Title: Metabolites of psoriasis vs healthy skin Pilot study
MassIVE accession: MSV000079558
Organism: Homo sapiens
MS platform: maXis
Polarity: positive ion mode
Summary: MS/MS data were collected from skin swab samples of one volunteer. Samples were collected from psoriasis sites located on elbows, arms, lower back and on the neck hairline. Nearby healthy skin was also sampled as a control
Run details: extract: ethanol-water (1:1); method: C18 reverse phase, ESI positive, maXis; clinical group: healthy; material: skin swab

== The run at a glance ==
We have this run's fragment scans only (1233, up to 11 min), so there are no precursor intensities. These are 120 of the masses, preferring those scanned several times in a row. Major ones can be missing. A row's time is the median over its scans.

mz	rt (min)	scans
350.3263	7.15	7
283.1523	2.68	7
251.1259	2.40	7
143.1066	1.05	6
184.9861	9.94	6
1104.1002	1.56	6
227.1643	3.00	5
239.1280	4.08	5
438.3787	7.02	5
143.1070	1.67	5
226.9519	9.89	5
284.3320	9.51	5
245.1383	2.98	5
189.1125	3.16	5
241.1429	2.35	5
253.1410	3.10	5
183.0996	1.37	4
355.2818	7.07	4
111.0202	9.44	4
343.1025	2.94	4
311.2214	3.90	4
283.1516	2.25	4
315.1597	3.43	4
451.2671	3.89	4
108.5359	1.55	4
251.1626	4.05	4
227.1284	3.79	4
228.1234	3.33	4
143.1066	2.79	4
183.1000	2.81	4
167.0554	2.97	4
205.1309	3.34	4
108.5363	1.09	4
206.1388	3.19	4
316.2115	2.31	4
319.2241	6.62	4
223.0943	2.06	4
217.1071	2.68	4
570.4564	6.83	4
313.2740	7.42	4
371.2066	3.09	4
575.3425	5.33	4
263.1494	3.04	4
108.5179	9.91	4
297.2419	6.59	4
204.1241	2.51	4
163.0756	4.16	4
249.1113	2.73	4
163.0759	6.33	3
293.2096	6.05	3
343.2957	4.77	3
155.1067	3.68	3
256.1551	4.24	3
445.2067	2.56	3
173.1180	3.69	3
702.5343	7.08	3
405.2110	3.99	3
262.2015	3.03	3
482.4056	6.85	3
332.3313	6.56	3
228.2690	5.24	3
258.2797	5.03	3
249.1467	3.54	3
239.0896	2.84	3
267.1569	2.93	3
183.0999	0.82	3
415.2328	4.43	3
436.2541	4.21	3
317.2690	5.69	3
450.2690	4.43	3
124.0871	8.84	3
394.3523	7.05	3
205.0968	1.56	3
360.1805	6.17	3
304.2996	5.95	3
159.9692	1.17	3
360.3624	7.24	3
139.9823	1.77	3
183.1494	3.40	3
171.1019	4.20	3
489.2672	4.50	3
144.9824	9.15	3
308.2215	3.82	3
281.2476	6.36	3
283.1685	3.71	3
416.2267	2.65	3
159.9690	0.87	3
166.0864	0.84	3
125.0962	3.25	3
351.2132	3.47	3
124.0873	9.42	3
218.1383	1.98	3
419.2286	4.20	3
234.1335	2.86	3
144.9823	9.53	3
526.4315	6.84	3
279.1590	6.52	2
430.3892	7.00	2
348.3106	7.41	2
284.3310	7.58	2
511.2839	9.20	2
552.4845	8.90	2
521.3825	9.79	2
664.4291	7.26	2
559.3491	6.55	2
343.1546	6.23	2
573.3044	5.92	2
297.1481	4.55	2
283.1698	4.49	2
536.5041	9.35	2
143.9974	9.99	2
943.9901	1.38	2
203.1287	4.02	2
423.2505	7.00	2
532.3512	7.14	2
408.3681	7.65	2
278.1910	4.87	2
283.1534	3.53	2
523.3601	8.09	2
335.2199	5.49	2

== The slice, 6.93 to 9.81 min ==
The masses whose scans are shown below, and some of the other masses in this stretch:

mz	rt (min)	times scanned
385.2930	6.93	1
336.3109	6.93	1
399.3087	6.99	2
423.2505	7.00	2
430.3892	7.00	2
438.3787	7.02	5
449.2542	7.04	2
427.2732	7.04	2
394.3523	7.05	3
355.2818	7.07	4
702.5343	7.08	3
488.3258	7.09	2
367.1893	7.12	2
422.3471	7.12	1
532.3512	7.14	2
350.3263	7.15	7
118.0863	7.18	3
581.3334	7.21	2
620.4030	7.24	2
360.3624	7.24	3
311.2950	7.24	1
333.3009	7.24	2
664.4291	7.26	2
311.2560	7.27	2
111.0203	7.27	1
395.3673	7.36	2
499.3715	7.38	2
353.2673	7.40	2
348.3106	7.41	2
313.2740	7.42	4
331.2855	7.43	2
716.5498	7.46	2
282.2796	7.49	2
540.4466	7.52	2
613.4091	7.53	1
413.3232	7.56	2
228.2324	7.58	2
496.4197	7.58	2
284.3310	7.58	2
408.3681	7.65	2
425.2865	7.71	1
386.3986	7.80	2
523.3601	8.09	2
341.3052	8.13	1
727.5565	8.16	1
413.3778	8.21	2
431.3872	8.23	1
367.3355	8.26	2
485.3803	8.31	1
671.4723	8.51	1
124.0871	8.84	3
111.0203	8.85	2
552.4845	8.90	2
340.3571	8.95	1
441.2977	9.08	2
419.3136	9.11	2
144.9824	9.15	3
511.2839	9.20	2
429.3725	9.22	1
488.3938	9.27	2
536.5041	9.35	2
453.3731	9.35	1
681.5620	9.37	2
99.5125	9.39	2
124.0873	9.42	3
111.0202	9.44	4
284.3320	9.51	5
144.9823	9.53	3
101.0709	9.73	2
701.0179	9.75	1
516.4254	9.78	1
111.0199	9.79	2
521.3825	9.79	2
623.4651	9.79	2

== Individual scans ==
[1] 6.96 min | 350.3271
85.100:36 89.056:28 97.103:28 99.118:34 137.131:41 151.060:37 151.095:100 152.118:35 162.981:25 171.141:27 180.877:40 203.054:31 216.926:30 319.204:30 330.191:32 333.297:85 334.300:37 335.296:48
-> Best ion formula, uncertain: C19H44NO4+. Some main peaks are unassigned, so the spectrum may be mixed.

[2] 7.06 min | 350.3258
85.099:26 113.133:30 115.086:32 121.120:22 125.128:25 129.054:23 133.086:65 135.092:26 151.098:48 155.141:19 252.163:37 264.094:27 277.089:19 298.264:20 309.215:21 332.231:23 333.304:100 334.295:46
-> Best ion formula, uncertain: C19H44NO4+. A better scan would help confirm this.

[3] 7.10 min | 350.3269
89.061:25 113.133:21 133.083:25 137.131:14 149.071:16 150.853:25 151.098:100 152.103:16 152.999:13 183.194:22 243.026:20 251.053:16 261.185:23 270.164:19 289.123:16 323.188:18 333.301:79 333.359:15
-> Best ion formula, uncertain: C19H44NO4+. Some main peaks are unassigned, so the spectrum may be mixed.

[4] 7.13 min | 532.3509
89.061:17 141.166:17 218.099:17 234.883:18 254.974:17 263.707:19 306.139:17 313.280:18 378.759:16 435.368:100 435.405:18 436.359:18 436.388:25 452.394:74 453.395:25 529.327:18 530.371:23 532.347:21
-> Precursor loses SO3 to 452.394. No confident formula. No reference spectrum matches.

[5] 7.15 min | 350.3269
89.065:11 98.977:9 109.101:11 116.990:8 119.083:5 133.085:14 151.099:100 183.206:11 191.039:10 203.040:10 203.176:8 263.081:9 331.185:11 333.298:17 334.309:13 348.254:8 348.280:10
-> Best ion formula, uncertain: C19H44NO4+. A better scan would help confirm this.

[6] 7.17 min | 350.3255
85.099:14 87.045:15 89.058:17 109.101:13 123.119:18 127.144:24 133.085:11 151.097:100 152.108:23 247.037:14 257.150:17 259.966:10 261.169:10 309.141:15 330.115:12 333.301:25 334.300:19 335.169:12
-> Best ion formula, uncertain: C19H44NO4+. A better scan would help confirm this.

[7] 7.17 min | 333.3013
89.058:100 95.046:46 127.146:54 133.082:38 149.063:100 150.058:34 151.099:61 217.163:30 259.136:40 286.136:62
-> Best ion formula, uncertain: C19H41O4+. A better scan would help confirm this. Some main peaks are unassigned, so the spectrum may be mixed.

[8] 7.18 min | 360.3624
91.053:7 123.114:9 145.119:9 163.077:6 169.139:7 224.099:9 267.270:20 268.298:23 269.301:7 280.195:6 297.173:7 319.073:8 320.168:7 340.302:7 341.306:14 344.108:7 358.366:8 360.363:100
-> Best ion formula, uncertain: C25H46N+.

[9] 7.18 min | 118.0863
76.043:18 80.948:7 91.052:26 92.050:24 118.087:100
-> Best ion formula, uncertain: C5H12NO2+.

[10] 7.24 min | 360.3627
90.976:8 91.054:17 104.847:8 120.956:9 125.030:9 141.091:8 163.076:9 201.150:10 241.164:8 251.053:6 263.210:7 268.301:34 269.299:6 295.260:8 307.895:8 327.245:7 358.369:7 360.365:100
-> Best ion formula, uncertain: C25H46N+.

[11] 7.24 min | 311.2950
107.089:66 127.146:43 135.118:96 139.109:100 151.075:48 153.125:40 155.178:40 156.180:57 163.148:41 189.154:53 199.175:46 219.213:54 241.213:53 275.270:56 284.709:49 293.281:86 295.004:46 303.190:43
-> No confident formula. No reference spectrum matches.

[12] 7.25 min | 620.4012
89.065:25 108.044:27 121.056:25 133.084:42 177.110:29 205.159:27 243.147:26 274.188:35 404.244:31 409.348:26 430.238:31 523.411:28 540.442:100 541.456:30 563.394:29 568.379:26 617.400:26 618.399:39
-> Precursor loses SO3 to 540.442. By mass alone: 108.044 C6H6NO+. No confident formula. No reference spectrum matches.

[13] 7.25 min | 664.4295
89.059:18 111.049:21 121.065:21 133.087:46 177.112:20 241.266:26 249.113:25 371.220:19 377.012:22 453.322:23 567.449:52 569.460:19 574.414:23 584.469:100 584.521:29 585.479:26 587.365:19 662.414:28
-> By mass alone: 121.065 C8H9O+, 89.059 C4H9O2+. Often a marker: 89.059 (polyethylene glycol unit); isomers are possible. No confident formula. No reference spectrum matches.

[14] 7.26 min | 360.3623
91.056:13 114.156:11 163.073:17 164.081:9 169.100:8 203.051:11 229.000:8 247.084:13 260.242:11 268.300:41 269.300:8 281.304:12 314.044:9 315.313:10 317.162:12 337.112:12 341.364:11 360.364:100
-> [M]+ of C25H46N; a weak lead is Cetalkonium, CCCCCCCCCCCCCCCC[N+](C)(C)Cc1ccccc1 or something close to it.

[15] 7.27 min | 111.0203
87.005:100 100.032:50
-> Best ion formula, uncertain: C2H8O3P+. A better scan would help confirm this.

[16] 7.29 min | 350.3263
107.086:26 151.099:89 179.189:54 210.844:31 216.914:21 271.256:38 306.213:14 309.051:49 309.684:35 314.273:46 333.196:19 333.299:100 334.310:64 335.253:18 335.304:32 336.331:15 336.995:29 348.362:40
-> [M+NH4]+ of C19H40O4; a weak lead is 2-[2-(2-tridecoxyethoxy)ethoxy]ethanol, CCCCCCCCCCCCCOCCOCCOCCO or something close to it. Some main peaks are unassigned, so the spectrum may be mixed.

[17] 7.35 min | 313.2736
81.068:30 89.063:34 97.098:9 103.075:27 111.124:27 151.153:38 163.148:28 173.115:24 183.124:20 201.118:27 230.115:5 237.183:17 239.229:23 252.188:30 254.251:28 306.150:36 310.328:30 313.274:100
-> Best ion formula, uncertain: C19H37O3+. A better scan would help confirm this. Some main peaks are unassigned, so the spectrum may be mixed.

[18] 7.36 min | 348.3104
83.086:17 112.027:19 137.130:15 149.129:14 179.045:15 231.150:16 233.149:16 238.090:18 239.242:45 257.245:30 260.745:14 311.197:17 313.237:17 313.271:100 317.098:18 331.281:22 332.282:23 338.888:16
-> Best ion formula, uncertain: C19H42NO4+. Some main peaks are unassigned, so the spectrum may be mixed.

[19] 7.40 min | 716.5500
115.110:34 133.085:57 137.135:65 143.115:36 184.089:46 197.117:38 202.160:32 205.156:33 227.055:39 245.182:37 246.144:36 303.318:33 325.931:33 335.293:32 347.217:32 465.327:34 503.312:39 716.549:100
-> Best ion formula, uncertain: C36H78NO12+. A better scan would help confirm this.

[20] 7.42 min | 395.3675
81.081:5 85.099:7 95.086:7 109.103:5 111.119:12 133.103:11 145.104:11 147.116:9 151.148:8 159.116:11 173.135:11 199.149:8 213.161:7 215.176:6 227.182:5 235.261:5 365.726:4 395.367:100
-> Best ion formula, uncertain: C29H47+.

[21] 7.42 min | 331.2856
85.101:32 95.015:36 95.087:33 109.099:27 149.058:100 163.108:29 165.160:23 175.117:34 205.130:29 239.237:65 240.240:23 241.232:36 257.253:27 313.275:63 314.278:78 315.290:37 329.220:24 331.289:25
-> Best ion formula, uncertain: C19H39O4+. Some main peaks are unassigned, so the spectrum may be mixed.

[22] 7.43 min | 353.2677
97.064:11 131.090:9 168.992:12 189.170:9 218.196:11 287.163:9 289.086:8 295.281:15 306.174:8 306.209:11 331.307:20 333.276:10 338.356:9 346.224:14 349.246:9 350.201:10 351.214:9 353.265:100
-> Best ion formula, uncertain: C19H38NaO4+. Another ion of the same compound would help confirm this.

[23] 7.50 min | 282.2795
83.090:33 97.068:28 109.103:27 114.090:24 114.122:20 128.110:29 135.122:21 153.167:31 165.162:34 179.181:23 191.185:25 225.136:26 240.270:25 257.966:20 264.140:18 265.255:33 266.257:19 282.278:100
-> Best ion formula, uncertain: C18H36NO+. Some main peaks are unassigned, so the spectrum may be mixed.

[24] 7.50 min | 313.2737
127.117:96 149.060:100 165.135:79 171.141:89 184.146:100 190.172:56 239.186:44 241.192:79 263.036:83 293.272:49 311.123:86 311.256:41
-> Best ion formula, uncertain: C19H37O3+.

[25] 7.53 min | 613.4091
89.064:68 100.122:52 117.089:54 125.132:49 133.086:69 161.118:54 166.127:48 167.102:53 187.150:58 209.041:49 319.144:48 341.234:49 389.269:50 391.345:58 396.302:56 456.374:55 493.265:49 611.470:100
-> Composition C35H58NaO7+; not identified further. Another ion of the same compound would help confirm this.

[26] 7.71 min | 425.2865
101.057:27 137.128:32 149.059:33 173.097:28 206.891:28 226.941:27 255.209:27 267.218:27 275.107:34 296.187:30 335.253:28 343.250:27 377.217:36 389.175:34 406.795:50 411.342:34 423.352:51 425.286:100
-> Best ion formula, uncertain: C22H42NaO6+. Another ion of the same compound would help confirm this. Some main peaks are unassigned, so the spectrum may be mixed.

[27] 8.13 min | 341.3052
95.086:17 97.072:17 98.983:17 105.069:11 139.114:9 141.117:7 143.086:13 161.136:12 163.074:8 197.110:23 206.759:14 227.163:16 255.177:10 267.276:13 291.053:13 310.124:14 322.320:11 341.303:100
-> Best ion formula, uncertain: C21H41O3+. Another ion of the same compound would help confirm this.

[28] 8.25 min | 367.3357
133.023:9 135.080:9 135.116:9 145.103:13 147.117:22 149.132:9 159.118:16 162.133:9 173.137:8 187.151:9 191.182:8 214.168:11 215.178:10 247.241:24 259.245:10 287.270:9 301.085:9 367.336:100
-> Best ion formula, uncertain: C27H43+. A better scan would help confirm this.

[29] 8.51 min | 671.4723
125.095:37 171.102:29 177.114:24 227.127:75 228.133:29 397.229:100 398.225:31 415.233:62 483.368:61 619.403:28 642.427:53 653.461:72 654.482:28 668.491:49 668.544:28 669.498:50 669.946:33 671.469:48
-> Composition C37H67O10+; not identified further. A better scan would help confirm this. Some main peaks are unassigned, so the spectrum may be mixed.

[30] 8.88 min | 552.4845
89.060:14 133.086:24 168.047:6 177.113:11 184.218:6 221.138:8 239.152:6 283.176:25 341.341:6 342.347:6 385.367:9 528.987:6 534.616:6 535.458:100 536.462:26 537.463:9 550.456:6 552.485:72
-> Likely formula C30H62O7 ([M+NH4]+, ion C30H66NO7+). Confidence 0.91. Likely class: Organooxygen compounds.
Peak formulas, by exact mass: m/z 283.176 C12H27O7+; m/z 535.458 C30H63O7+; m/z 552.485 precursor
Candidates for C30H62O7 [M+NH4]+, with the chance of each: CCCCCCCCCCCCCCCCCCOCCOCCOCCOCCOCCOCCO 0.49; something else 0.51

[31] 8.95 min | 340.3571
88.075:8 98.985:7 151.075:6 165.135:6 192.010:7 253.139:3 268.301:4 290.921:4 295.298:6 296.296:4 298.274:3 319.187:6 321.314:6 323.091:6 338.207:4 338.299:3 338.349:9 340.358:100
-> Precursor loses C2H7N to 295.298. By mass alone: 88.075 C4H10NO+. No confident formula. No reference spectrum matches.

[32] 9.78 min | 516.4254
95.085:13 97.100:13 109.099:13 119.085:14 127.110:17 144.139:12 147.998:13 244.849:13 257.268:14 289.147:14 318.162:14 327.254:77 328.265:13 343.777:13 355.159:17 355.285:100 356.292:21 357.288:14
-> Composition C29H58NO6+; not identified further. Confidence 0.94. Likely class: Glycerolipids.
Peak formulas, by exact mass: m/z 95.085 C7H11+; m/z 119.085 C9H11+; m/z 327.254 C19H35O4+; m/z 355.285 C21H39O4+

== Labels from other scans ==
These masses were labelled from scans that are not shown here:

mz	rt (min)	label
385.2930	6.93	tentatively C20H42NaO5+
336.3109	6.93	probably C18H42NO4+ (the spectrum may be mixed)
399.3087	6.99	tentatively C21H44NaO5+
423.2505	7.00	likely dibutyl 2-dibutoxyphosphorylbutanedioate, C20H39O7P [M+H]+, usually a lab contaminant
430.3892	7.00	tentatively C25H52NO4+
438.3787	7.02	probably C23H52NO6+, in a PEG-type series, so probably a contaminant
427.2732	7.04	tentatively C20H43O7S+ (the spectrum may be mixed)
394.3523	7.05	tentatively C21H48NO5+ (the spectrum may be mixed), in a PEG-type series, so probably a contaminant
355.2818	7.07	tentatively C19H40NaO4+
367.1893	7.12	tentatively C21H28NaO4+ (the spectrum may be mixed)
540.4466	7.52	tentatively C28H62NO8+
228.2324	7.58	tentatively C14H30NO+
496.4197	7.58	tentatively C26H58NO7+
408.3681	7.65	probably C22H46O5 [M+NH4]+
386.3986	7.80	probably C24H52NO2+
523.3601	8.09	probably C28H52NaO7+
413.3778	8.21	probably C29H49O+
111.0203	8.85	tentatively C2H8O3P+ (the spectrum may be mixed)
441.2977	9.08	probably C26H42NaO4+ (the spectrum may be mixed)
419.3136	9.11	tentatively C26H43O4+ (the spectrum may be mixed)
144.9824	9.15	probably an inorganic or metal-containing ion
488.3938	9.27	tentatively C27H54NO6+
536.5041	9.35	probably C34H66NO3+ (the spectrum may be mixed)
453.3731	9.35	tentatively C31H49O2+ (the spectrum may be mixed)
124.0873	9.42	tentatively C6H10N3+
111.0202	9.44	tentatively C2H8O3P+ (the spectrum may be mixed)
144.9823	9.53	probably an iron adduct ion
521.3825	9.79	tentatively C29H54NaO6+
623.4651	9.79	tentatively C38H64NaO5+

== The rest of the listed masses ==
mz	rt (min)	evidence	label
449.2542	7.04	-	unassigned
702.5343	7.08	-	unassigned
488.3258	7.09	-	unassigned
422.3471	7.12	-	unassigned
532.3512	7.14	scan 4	unassigned
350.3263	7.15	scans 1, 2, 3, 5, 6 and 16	tentatively 2-[2-(2-tridecoxyethoxy)ethoxy]ethanol or an isomer, C19H40O4 [M+NH4]+ (the spectrum may be mixed), usually a lab contaminant
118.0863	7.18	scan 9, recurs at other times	tentatively C5H12NO2+ (perhaps background, or a peak's tail)
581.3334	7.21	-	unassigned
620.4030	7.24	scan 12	unassigned
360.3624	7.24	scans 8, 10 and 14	tentatively Cetalkonium or an isomer, C25H46N [M]+, usually a lab contaminant
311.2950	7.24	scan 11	unassigned
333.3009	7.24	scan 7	tentatively C19H41O4+ (the spectrum may be mixed)
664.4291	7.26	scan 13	unassigned
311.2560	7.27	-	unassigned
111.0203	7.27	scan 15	tentatively C2H8O3P+
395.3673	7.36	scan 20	tentatively C29H47+
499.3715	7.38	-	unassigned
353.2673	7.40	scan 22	tentatively C19H38NaO4+
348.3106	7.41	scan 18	tentatively C19H42NO4+ (the spectrum may be mixed)
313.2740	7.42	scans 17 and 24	tentatively C19H37O3+ (the spectrum may be mixed)
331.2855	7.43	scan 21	tentatively C19H39O4+ (the spectrum may be mixed)
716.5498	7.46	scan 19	tentatively C36H78NO12+
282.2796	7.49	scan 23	tentatively C18H36NO+ (the spectrum may be mixed)
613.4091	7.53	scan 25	probably C35H58NaO7+
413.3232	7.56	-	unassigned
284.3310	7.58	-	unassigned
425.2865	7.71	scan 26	tentatively C22H42NaO6+ (the spectrum may be mixed)
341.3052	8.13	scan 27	tentatively C21H41O3+
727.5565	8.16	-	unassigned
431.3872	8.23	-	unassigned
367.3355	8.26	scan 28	tentatively C27H43+
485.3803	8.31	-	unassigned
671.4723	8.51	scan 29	probably C37H67O10+ (the spectrum may be mixed)
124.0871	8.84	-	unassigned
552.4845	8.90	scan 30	probably C30H62O7 [M+NH4]+
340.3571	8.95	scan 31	unassigned
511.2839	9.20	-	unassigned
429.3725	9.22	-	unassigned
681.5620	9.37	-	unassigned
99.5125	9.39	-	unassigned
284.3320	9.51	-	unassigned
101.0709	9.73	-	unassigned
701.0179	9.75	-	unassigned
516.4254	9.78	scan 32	C29H58NO6+
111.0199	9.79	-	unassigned